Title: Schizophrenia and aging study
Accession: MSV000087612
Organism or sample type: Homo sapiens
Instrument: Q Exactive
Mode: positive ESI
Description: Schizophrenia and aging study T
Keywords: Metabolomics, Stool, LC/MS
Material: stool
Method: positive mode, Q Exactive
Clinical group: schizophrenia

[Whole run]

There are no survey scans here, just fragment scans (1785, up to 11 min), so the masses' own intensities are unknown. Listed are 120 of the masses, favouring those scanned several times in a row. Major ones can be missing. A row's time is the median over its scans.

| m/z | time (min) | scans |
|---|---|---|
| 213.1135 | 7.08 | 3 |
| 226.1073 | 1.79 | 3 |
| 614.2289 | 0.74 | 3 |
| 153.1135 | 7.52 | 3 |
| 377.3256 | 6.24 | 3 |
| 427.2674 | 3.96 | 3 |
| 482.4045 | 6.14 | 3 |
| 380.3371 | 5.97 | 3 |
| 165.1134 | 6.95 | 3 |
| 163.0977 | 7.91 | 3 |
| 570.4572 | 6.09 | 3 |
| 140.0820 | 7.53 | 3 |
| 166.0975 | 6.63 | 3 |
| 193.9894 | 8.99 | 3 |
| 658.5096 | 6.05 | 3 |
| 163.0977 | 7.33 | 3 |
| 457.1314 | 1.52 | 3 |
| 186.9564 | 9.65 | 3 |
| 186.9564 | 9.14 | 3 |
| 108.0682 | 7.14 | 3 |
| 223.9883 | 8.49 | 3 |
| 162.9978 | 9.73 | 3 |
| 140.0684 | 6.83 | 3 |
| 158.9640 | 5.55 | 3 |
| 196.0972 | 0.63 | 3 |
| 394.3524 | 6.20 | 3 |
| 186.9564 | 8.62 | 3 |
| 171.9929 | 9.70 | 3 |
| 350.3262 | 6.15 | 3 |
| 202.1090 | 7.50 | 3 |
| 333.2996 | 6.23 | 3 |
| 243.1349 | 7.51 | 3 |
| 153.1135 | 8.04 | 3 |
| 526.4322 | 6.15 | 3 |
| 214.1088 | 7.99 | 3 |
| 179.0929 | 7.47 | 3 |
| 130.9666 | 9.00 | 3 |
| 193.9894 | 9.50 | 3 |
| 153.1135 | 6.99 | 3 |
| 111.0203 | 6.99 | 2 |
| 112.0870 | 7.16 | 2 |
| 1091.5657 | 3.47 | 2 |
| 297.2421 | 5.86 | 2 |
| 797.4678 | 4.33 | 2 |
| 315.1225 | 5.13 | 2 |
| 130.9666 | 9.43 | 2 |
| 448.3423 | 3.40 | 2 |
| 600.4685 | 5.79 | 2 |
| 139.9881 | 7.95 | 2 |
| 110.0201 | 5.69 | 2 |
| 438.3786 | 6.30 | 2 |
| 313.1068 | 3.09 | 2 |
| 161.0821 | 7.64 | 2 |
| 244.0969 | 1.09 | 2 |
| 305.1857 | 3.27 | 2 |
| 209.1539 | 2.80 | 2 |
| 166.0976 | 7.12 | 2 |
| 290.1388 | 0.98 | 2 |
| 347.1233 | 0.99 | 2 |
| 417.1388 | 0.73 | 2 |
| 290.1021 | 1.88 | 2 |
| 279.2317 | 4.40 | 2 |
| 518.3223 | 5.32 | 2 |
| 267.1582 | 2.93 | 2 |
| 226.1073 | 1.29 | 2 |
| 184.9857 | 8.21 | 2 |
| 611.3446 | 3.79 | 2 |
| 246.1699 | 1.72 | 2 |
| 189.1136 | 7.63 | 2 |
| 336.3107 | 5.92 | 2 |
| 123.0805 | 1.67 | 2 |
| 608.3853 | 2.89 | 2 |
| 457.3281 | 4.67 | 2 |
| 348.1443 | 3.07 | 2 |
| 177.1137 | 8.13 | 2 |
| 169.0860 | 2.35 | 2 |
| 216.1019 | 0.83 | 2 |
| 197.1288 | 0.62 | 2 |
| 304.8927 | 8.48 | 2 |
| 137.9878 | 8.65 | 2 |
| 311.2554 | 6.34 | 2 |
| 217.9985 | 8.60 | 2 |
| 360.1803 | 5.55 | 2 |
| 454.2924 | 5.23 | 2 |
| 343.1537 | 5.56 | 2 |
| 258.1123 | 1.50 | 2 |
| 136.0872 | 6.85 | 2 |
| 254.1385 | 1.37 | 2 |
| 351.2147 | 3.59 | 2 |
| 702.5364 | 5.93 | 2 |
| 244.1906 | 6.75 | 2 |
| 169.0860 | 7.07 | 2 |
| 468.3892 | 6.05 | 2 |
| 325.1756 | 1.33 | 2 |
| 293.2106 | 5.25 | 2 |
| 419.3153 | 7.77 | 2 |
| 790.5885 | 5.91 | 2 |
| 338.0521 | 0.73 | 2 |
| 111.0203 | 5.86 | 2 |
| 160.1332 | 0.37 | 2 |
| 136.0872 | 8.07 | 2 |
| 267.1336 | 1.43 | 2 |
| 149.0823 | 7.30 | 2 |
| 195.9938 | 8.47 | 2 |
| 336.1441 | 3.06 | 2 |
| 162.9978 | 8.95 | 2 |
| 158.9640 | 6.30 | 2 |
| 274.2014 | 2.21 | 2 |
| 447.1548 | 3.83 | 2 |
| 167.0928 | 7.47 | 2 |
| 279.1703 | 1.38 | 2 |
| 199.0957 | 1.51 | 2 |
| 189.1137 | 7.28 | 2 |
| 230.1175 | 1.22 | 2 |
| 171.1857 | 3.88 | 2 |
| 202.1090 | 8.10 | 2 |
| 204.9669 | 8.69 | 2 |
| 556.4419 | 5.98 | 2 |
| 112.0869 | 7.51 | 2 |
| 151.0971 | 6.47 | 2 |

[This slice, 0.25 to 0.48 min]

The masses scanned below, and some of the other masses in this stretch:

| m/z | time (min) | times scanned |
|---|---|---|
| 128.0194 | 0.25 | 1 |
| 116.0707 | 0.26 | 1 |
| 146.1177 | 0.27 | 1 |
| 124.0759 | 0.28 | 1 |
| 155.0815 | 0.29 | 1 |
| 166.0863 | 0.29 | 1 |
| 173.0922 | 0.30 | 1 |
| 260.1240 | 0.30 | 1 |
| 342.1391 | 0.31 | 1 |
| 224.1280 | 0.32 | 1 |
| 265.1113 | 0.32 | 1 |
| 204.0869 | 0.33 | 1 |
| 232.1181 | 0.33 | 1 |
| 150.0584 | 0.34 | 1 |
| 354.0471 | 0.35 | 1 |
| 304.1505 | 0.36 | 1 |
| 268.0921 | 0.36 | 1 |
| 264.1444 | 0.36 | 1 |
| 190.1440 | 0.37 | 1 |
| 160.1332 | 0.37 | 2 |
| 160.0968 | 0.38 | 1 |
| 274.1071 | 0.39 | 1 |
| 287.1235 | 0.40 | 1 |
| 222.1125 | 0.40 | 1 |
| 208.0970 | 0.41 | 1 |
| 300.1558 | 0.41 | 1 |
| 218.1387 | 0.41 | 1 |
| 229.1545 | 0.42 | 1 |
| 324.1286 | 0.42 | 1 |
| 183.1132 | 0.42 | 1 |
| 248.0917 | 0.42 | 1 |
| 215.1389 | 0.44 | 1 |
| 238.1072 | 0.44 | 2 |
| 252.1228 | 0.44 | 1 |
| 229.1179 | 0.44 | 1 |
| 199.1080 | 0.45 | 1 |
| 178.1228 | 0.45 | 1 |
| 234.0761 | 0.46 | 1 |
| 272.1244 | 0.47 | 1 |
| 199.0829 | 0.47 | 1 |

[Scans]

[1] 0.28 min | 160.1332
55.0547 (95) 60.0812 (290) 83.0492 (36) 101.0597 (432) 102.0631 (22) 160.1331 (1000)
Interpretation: Ion formula C8H18NO2+; adduct and structure open. Confidence 1.00.
Assigned peaks: 160.1331 C8H18NO2+ precursor; 101.0597 C5H9O2+ loss of C3H9N; 83.0492 C5H7O+; 60.0812 C3H10N+; 55.0547 C4H7+

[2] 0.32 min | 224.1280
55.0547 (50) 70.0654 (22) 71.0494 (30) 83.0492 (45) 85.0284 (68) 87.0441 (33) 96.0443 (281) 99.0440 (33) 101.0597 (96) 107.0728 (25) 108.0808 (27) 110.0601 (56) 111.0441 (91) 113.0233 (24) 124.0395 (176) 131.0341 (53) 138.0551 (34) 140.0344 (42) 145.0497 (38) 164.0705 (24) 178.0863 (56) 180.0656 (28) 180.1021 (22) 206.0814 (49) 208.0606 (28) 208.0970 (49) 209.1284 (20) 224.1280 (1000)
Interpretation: Ion formula C12H18NO3+; adduct and structure open. Confidence 0.99.
Assigned peaks: 224.1280 C12H18NO3+ precursor; 208.0970 C11H14NO3+ loss of CH4; 180.1021 C10H14NO2+ loss of C2H4O; 180.0656 C9H10NO3+ loss of C3H8; 178.0863 C10H12NO2+ loss of C2H6O; 164.0705 C9H10NO2+ loss of C3H8O; 140.0344 C6H6NO3+ loss of C6H12; 138.0551 C7H8NO2+ loss of C5H10O; 124.0395 C6H6NO2+; 113.0233 C5H5O3+; 111.0441 C6H7O2+; 110.0601 C6H8NO+; 108.0808 C7H10N+; 101.0597 C5H9O2+; 99.0440 C5H7O2+; 96.0443 C5H6NO+; 87.0441 C4H7O2+; 85.0284 C4H5O2+; 83.0492 C5H7O+; 71.0494 C4H7O+; 70.0654 C4H8N+; 55.0547 C4H7+

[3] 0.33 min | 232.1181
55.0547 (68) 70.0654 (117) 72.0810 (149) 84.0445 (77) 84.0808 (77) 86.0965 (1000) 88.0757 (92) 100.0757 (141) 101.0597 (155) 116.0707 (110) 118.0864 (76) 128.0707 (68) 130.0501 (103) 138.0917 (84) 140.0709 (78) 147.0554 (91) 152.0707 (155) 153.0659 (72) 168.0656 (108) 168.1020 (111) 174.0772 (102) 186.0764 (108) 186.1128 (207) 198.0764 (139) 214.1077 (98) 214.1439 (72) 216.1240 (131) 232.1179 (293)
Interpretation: Ion C10H18NO5+, likely [M+H]+ of C10H17NO5; structure open. Confidence 0.79. Likely class: Carboxylic acids and derivatives.
Assigned peaks: 232.1179 C10H18NO5+ precursor; 214.1077 C10H16NO4+ loss of H2O; 198.0764 C9H12NO4+; 186.1128 C9H16NO3+ loss of CH2O2; 186.0764 C8H12NO4+ loss of C2H6O; 168.1020 C9H14NO2+ loss of CH2O2 + H2O; 168.0656 C8H10NO3+; 152.0707 C8H10NO2+; 140.0709 C7H10NO2+ loss of C3H8O3; 138.0917 C8H12NO+ loss of C2H6O4; 130.0501 C5H8NO3+; 128.0707 C6H10NO2+; 118.0864 C5H12NO2+; 116.0707 C5H10NO2+; 101.0597 C5H9O2+; 100.0757 C5H10NO+; 88.0757 C4H10NO+; 86.0965 C5H12N+; 84.0808 C5H10N+; 84.0445 C4H6NO+; 72.0810 C4H10N+; 70.0654 C4H8N+; 55.0547 C4H7+

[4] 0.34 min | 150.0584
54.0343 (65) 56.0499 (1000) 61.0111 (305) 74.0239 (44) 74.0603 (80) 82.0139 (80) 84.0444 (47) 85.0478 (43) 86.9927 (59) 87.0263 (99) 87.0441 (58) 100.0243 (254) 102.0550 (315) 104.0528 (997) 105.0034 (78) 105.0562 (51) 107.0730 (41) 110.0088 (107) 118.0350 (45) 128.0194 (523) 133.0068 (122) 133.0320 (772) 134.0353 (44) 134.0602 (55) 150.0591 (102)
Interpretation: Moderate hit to Methionine, CSCCC(N)C(=O)O; C5H11NO2S as [M+H]+. The formula is firmer than the structure. Belongs to Carboxylic acids and derivatives.
Assigned peaks: 150.0591 C5H12NO2S+ precursor; 133.0320 C5H9O2S+ loss of NH3; 104.0528 C4H10NS+ loss of CH2O2; 102.0550 C4H8NO2+ loss of CH4S; 87.0263 C4H7S+ loss of CH5NO2; 84.0444 C4H6NO+; 74.0603 C3H8NO+ loss of C2H4OS; 74.0239 C2H4NO2+ loss of C3H8S; 61.0111 C2H5S+ loss of C3H7NO2; 56.0499 C3H6N+ loss of C2H6O2S

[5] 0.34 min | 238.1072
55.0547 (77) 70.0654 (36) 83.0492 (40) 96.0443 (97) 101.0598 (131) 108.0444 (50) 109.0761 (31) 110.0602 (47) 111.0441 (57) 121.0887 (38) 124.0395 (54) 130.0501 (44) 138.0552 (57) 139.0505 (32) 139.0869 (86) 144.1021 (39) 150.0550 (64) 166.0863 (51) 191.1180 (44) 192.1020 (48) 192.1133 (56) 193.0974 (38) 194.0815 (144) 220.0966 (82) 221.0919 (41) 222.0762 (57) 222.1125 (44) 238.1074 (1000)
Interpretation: Ion formula C12H16NO4+; adduct and structure open. Confidence 0.99.
Assigned peaks: 238.1074 C12H16NO4+ precursor; 222.0762 C11H12NO4+ loss of CH4; 220.0966 C12H14NO3+ loss of H2O; 194.0815 C10H12NO3+ loss of C2H4O; 192.1020 C11H14NO2+ loss of CH2O2; 166.0863 C9H12NO2+ loss of C3H4O2; 150.0550 C8H8NO2+ loss of C4H8O2; 138.0552 C7H8NO2+; 130.0501 C5H8NO3+; 124.0395 C6H6NO2+; 121.0887 C8H11N+•; 111.0441 C6H7O2+; 110.0602 C6H8NO+; 108.0444 C6H6NO+; 101.0598 C5H9O2+; 96.0443 C5H6NO+; 83.0492 C5H7O+; 70.0654 C4H8N+; 55.0547 C4H7+

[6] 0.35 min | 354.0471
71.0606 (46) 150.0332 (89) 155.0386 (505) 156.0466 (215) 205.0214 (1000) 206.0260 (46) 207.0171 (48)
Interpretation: [M+H]+ of C8H15N7O3S3, probably Famotidine sulfoxide, NC(N)=Nc1nc(CS(=O)CCC(N)=NS(N)(=O)=O)cs1. Confidence 0.72. Likely class: Azoles.
Possible structures for C8H15N7O3S3 [M+H]+ (probability): Famotidine sulfoxide, NC(N)=Nc1nc(CS(=O)CCC(N)=NS(N)(=O)=O)cs1 0.72; none of these 0.28
Assigned peaks: 205.0214 C5H9N4OS2+ (piece *S(=O)Cc1csc(N=C(N)N)n1); 156.0466 C5H8N4S+•; 155.0386 C5H7N4S+ (piece *Cc1csc(N=C(N)N)n1); 150.0332 C3H8N3O2S+; 71.0606 C3H7N2+

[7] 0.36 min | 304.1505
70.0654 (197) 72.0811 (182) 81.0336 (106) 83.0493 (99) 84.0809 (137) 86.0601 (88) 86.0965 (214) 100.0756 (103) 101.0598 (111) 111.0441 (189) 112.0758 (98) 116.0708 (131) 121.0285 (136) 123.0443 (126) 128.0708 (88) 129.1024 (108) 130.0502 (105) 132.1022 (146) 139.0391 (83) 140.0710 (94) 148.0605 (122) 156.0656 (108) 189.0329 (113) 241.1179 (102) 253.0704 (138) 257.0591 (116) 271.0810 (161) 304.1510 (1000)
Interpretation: Best ion formula, uncertain: C12H22N3O6+. This scan alone may not settle the call. Confidence 0.65.
Assigned peaks: 304.1510 C12H22N3O6+ precursor; 241.1179 C11H17N2O4+ loss of CH5NO2; 156.0656 C7H10NO3+; 148.0605 C5H10NO4+; 140.0710 C7H10NO2+; 139.0391 C7H7O3+; 132.1022 C6H14NO2+; 130.0502 C5H8NO3+; 129.1024 C6H13N2O+; 128.0708 C6H10NO2+; 123.0443 C7H7O2+; 121.0285 C7H5O2+; 116.0708 C5H10NO2+; 112.0758 C6H10NO+; 111.0441 C6H7O2+; 101.0598 C5H9O2+; 100.0756 C5H10NO+; 86.0965 C5H12N+; 86.0601 C4H8NO+; 84.0809 C5H10N+; 83.0493 C5H7O+; 81.0336 C5H5O+; 72.0811 C4H10N+; 70.0654 C4H8N+

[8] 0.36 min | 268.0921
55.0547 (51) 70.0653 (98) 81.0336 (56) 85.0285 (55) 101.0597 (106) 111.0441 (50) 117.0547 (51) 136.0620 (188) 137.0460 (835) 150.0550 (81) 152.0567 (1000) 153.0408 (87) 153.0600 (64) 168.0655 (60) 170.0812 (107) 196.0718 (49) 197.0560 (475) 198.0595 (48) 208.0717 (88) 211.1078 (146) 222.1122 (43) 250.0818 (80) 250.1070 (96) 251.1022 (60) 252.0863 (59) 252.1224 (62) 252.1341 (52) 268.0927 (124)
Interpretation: Fragments with one fitting formula: 170.0812 C8H12NO3+, 168.0655 C8H10NO3+, 137.0460 C5H5N4O+, 136.0620 C5H6N5+, 117.0547 C5H9O3+, 111.0441 C6H7O2+, 101.0597 C5H9O2+, 85.0285 C4H5O2+, 81.0336 C5H5O+, 70.0653 C4H8N+, 55.0547 C4H7+.

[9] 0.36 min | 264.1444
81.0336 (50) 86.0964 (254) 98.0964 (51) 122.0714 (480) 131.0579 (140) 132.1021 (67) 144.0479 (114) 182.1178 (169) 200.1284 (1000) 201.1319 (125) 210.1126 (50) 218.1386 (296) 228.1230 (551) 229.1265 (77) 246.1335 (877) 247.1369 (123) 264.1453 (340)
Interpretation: Ion C11H22NO6+, likely [M+H]+ of C11H21NO6; structure open. Confidence 0.99. Likely class: Carboxylic acids and derivatives.
Possible structures for C11H21NO6 [M+H]+ (probability): CC(C)CC(NCC(=O)C(O)C(O)CO)C(=O)O 0.19; CC(C)CC(NCC1(O)OCC(O)C1O)C(=O)O (in silico) 0.06; none of these 0.75
Assigned peaks: 264.1453 C11H22NO6+ precursor; 246.1335 C11H20NO5+ loss of H2O; 228.1230 C11H18NO4+ loss of 2 H2O; 218.1386 C10H20NO4+ loss of CH2O2; 210.1126 C11H16NO3+ loss of 3 H2O; 200.1284 C10H18NO3+ loss of CH2O2 + H2O; 182.1178 C10H16NO2+; 132.1021 C6H14NO2+; 98.0964 C6H12N+; 86.0964 C5H12N+; 81.0336 C5H5O+

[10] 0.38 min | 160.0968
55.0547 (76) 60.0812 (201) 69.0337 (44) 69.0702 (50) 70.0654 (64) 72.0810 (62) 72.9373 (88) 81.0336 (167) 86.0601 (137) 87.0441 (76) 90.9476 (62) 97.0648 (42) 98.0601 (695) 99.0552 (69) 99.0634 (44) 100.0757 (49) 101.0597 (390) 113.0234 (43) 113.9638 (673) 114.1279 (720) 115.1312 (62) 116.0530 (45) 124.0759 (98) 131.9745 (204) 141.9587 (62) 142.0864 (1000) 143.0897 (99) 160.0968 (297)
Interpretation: Ion C7H14NO3+, likely [M+H]+ of C7H13NO3; structure open. Confidence 0.93.
Possible structures for C7H13NO3 [M+H]+ (probability): 1-(2,3-dihydroxypropyl)pyrrolidin-2-one, O=C1CCCN1CC(O)CO (in silico) 0.12; none of these 0.88
Assigned peaks: 160.0968 C7H14NO3+ precursor; 142.0864 C7H12NO2+ loss of H2O; 124.0759 C7H10NO+ loss of 2 H2O; 101.0597 C5H9O2+ loss of C2H5NO; 100.0757 C5H10NO+ loss of C2H4O2; 98.0601 C5H8NO+ loss of C2H6O2; 97.0648 C6H9O+ loss of CH5NO2; 87.0441 C4H7O2+ loss of C3H7NO; 86.0601 C4H8NO+ loss of C3H6O2; 81.0336 C5H5O+; 72.0810 C4H10N+ loss of C3H4O3; 70.0654 C4H8N+ loss of C3H6O3; 69.0702 C5H9+ loss of C2H5NO3; 69.0337 C4H5O+ loss of C3H9NO2; 60.0812 C3H10N+; 55.0547 C4H7+

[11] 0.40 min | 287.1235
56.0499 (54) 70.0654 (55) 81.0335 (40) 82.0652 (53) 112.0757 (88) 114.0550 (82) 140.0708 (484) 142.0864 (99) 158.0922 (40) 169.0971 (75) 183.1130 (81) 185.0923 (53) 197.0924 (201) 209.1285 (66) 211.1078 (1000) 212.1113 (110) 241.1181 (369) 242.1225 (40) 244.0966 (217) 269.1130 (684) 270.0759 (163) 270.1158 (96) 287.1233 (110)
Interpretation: Ion C12H19N2O6+, likely [M+H]+ of C12H18N2O6; structure open. Confidence 0.81.
Assigned peaks: 287.1233 C12H19N2O6+ precursor; 269.1130 C12H17N2O5+ loss of H2O; 241.1181 C11H17N2O4+ loss of CH2O2; 211.1078 C10H15N2O3+ loss of C2H4O3; 209.1285 C11H17N2O2+ loss of CH2O4; 197.0924 C9H13N2O3+ loss of C3H6O3; 185.0923 C8H13N2O3+; 183.1130 C9H15N2O2+; 169.0971 C8H13N2O2+; 142.0864 C7H12NO2+; 140.0708 C7H10NO2+; 114.0550 C5H8NO2+; 112.0757 C6H10NO+; 82.0652 C5H8N+; 81.0335 C5H5O+; 70.0654 C4H8N+; 56.0499 C3H6N+

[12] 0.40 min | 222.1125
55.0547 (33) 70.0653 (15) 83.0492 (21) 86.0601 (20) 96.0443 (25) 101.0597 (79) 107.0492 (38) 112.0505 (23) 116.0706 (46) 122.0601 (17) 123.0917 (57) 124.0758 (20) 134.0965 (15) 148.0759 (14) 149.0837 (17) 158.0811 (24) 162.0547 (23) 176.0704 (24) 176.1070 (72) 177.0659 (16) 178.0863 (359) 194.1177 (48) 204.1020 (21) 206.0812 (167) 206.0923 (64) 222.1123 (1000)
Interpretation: Ion formula C12H16NO3+; adduct and structure open. Confidence 0.99.
Assigned peaks: 222.1123 C12H16NO3+ precursor; 206.0812 C11H12NO3+ loss of CH4; 204.1020 C12H14NO2+ loss of H2O; 194.1177 C11H16NO2+ loss of CO; 178.0863 C10H12NO2+ loss of C2H4O; 176.1070 C11H14NO+ loss of CH2O2; 176.0704 C10H10NO2+ loss of C2H6O; 162.0547 C9H8NO2+ loss of C3H8O; 158.0811 C7H12NO3+ loss of C5H4; 148.0759 C9H10NO+ loss of C3H6O2; 134.0965 C9H12N+ loss of C3H4O3; 124.0758 C7H10NO+ loss of C5H6O2; 122.0601 C7H8NO+; 116.0706 C5H10NO2+; 107.0492 C7H7O+; 101.0597 C5H9O2+; 96.0443 C5H6NO+; 86.0601 C4H8NO+; 83.0492 C5H7O+; 70.0653 C4H8N+; 55.0547 C4H7+

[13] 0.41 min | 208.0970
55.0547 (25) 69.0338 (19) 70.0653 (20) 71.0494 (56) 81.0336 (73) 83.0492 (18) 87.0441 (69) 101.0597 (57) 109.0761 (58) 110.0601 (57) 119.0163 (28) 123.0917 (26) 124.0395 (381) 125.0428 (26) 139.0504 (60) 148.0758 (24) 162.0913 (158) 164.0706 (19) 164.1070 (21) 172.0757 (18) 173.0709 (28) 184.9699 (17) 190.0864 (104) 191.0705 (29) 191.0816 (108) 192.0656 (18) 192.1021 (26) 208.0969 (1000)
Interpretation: Ion formula C11H14NO3+; adduct and structure open. Confidence 0.98.
Assigned peaks: 208.0969 C11H14NO3+ precursor; 192.0656 C10H10NO3+ loss of CH4; 191.0705 C11H11O3+ loss of NH3; 190.0864 C11H12NO2+ loss of H2O; 172.0757 C11H10NO+ loss of 2 H2O; 164.1070 C10H14NO+ loss of CO2; 164.0706 C9H10NO2+ loss of C2H4O; 162.0913 C10H12NO+ loss of CH2O2; 148.0758 C9H10NO+ loss of C2H4O2; 124.0395 C6H6NO2+ loss of C5H8O; 110.0601 C6H8NO+ loss of C5H6O2; 101.0597 C5H9O2+; 87.0441 C4H7O2+; 83.0492 C5H7O+; 81.0336 C5H5O+; 71.0494 C4H7O+; 70.0653 C4H8N+; 69.0338 C4H5O+; 55.0547 C4H7+

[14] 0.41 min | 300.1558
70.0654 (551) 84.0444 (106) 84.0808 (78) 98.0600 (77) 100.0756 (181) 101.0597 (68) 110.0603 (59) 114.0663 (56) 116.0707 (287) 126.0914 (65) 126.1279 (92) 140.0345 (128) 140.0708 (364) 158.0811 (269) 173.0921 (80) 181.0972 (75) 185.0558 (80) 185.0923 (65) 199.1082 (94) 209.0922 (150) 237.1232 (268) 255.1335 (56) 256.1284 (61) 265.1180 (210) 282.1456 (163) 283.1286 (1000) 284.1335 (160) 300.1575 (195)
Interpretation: Ion C13H22N3O5+, likely [M+H]+ of C13H21N3O5; structure open. Confidence 0.80.
Assigned peaks: 300.1575 C13H22N3O5+ precursor; 283.1286 C13H19N2O5+ loss of NH3; 282.1456 C13H20N3O4+ loss of H2O; 265.1180 C13H17N2O4+ loss of H2O + NH3; 256.1284 C11H18N3O4+ loss of C2H4O; 255.1335 C12H19N2O4+ loss of CH3NO; 237.1232 C12H17N2O3+ loss of CH5NO2; 209.0922 C10H13N2O3+ loss of C3H9NO2; 199.1082 C9H15N2O3+; 185.0923 C8H13N2O3+; 185.0558 C7H9N2O4+; 181.0972 C9H13N2O2+; 173.0921 C7H13N2O3+; 158.0811 C7H12NO3+; 140.0708 C7H10NO2+; 140.0345 C6H6NO3+; 126.1279 C8H16N+; 126.0914 C7H12NO+; 116.0707 C5H10NO2+; 114.0663 C4H8N3O+; 110.0603 C6H8NO+; 101.0597 C5H9O2+; 100.0756 C5H10NO+; 98.0600 C5H8NO+; 84.0808 C5H10N+; 84.0444 C4H6NO+; 70.0654 C4H8N+

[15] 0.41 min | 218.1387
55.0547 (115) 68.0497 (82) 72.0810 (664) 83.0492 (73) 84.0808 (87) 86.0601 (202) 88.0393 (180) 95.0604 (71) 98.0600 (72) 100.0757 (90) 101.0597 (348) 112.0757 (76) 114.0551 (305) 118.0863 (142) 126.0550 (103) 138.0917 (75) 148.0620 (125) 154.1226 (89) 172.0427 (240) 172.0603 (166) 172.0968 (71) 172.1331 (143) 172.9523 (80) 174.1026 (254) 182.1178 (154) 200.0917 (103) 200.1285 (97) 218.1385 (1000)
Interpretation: Ion formula C10H20NO4+; adduct and structure open. Confidence 0.98.
Assigned peaks: 218.1385 C10H20NO4+ precursor; 200.1285 C10H18NO3+ loss of H2O; 182.1178 C10H16NO2+ loss of 2 H2O; 172.1331 C9H18NO2+ loss of CH2O2; 172.0968 C8H14NO3+ loss of C2H6O; 154.1226 C9H16NO+ loss of CH2O2 + H2O; 138.0917 C8H12NO+; 118.0863 C5H12NO2+; 114.0551 C5H8NO2+; 112.0757 C6H10NO+; 101.0597 C5H9O2+; 100.0757 C5H10NO+; 98.0600 C5H8NO+; 88.0393 C3H6NO2+; 86.0601 C4H8NO+; 84.0808 C5H10N+; 83.0492 C5H7O+; 72.0810 C4H10N+; 68.0497 C4H6N+; 55.0547 C4H7+

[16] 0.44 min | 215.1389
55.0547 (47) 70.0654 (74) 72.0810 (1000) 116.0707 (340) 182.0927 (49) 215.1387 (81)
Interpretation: Tentative: Valylproline (C10H18N2O3, [M+H]+), CC(C)C(N)C(=O)N1CCCC1C(=O)O, or a close isomer. Class: Organic acids and derivatives / Carboxylic acids and derivatives.
Assigned peaks: 215.1387 C10H19N2O3+ precursor; 116.0707 C5H10NO2+ loss of C5H9NO; 72.0810 C4H10N+; 70.0654 C4H8N+; 55.0547 C4H7+

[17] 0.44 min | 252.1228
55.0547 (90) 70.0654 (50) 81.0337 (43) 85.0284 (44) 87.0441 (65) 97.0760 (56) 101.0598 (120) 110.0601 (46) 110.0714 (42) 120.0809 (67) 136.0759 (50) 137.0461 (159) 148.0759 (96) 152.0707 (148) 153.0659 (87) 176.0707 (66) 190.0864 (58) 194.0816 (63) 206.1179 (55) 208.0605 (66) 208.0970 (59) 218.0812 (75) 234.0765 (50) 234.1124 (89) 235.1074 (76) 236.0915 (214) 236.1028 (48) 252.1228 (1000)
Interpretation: Ion formula C13H18NO4+; adduct and structure open. Confidence 0.98.
Assigned peaks: 252.1228 C13H18NO4+ precursor; 236.0915 C12H14NO4+ loss of CH4; 234.1124 C13H16NO3+ loss of H2O; 218.0812 C12H12NO3+; 208.0970 C11H14NO3+ loss of C2H4O; 208.0605 C10H10NO4+ loss of C3H8; 206.1179 C12H16NO2+ loss of CH2O2; 194.0816 C10H12NO3+ loss of C3H6O; 190.0864 C11H12NO2+ loss of C2H6O2; 176.0707 C10H10NO2+ loss of C3H8O2; 152.0707 C8H10NO2+; 148.0759 C9H10NO+; 136.0759 C8H10NO+; 120.0809 C8H10N+; 110.0601 C6H8NO+; 101.0598 C5H9O2+; 87.0441 C4H7O2+; 85.0284 C4H5O2+; 81.0337 C5H5O+; 70.0654 C4H8N+; 55.0547 C4H7+

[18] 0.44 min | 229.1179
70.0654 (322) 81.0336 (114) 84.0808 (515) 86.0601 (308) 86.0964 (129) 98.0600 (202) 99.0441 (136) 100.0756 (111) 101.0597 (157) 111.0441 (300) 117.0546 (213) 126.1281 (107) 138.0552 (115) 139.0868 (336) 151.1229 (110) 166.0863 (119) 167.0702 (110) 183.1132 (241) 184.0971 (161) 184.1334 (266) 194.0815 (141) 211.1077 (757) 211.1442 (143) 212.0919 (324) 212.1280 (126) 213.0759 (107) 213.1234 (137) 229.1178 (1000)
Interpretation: Ion C10H17N2O4+, likely [M+H]+ of C10H16N2O4; structure open. Confidence 0.77. Likely class: Carboxylic acids and derivatives.
Assigned peaks: 229.1178 C10H17N2O4+ precursor; 212.0919 C10H14NO4+ loss of NH3; 211.1077 C10H15N2O3+ loss of H2O; 194.0815 C10H12NO3+ loss of H2O + NH3; 184.0971 C9H14NO3+ loss of CH3NO; 183.1132 C9H15N2O2+ loss of CH2O2; 167.0702 C9H11O3+ loss of CH6N2O; 166.0863 C9H12NO2+ loss of CH5NO2; 151.1229 C9H15N2+ loss of CH2O4; 139.0868 C7H11N2O+ loss of C3H6O3; 138.0552 C7H8NO2+ loss of C3H9NO2; 126.1281 C8H16N+; 117.0546 C5H9O3+; 111.0441 C6H7O2+; 101.0597 C5H9O2+; 100.0756 C5H10NO+; 99.0441 C5H7O2+; 98.0600 C5H8NO+; 86.0964 C5H12N+; 86.0601 C4H8NO+; 84.0808 C5H10N+; 81.0336 C5H5O+; 70.0654 C4H8N+

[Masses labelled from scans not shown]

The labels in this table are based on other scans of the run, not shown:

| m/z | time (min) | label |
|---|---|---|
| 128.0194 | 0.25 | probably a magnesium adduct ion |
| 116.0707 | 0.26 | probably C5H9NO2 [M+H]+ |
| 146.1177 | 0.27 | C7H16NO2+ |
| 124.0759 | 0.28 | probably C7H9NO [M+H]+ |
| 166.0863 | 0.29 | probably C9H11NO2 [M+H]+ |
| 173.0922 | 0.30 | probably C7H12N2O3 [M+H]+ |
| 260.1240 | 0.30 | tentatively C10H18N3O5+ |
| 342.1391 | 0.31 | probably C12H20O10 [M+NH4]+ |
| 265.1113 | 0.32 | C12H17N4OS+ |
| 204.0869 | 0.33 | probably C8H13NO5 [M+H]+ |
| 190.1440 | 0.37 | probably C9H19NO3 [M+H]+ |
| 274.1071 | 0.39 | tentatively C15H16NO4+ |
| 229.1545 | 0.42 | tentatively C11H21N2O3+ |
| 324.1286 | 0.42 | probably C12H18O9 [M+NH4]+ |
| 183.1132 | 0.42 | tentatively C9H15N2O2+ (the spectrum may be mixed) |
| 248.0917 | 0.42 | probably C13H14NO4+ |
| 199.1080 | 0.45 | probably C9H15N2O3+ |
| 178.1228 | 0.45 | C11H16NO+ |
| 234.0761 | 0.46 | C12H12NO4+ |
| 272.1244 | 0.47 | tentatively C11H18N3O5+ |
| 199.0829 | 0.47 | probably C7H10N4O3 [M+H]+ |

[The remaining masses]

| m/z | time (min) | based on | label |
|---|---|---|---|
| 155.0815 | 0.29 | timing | probably [M+H-H2O]+ of the molecule that gives 173.0922 (C7H12N2O3) |
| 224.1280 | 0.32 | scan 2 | C12H18NO3+ |
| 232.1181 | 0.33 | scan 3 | probably C10H17NO5 [M+H]+ |
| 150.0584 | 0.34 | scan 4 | tentatively Methionine or an isomer, C5H11NO2S [M+H]+ |
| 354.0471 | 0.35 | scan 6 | likely Famotidine sulfoxide, C8H15N7O3S3 [M+H]+ |
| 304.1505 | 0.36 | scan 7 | tentatively C12H22N3O6+ |
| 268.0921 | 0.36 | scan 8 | no label |
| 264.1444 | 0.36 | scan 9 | probably C11H21NO6 [M+H]+ |
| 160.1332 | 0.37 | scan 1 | C8H18NO2+ |
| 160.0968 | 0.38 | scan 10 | probably C7H13NO3 [M+H]+ |
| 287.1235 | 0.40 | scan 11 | probably C12H18N2O6 [M+H]+ |
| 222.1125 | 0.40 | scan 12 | C12H16NO3+ |
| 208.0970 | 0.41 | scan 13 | C11H14NO3+ |
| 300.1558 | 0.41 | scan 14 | probably C13H21N3O5 [M+H]+ |
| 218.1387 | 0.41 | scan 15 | C10H20NO4+ |
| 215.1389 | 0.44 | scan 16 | tentatively Valylproline or an isomer, C10H18N2O3 [M+H]+ |
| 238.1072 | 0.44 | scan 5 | C12H16NO4+ |
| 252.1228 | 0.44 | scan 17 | C13H18NO4+ |
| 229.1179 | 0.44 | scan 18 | probably C10H16N2O4 [M+H]+ |

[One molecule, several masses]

- At 0.30 min, 2 masses probably come from one molecule, C7H12N2O3: 173.0922 [M+H]+ and 155.0815 [M+H-H2O]+.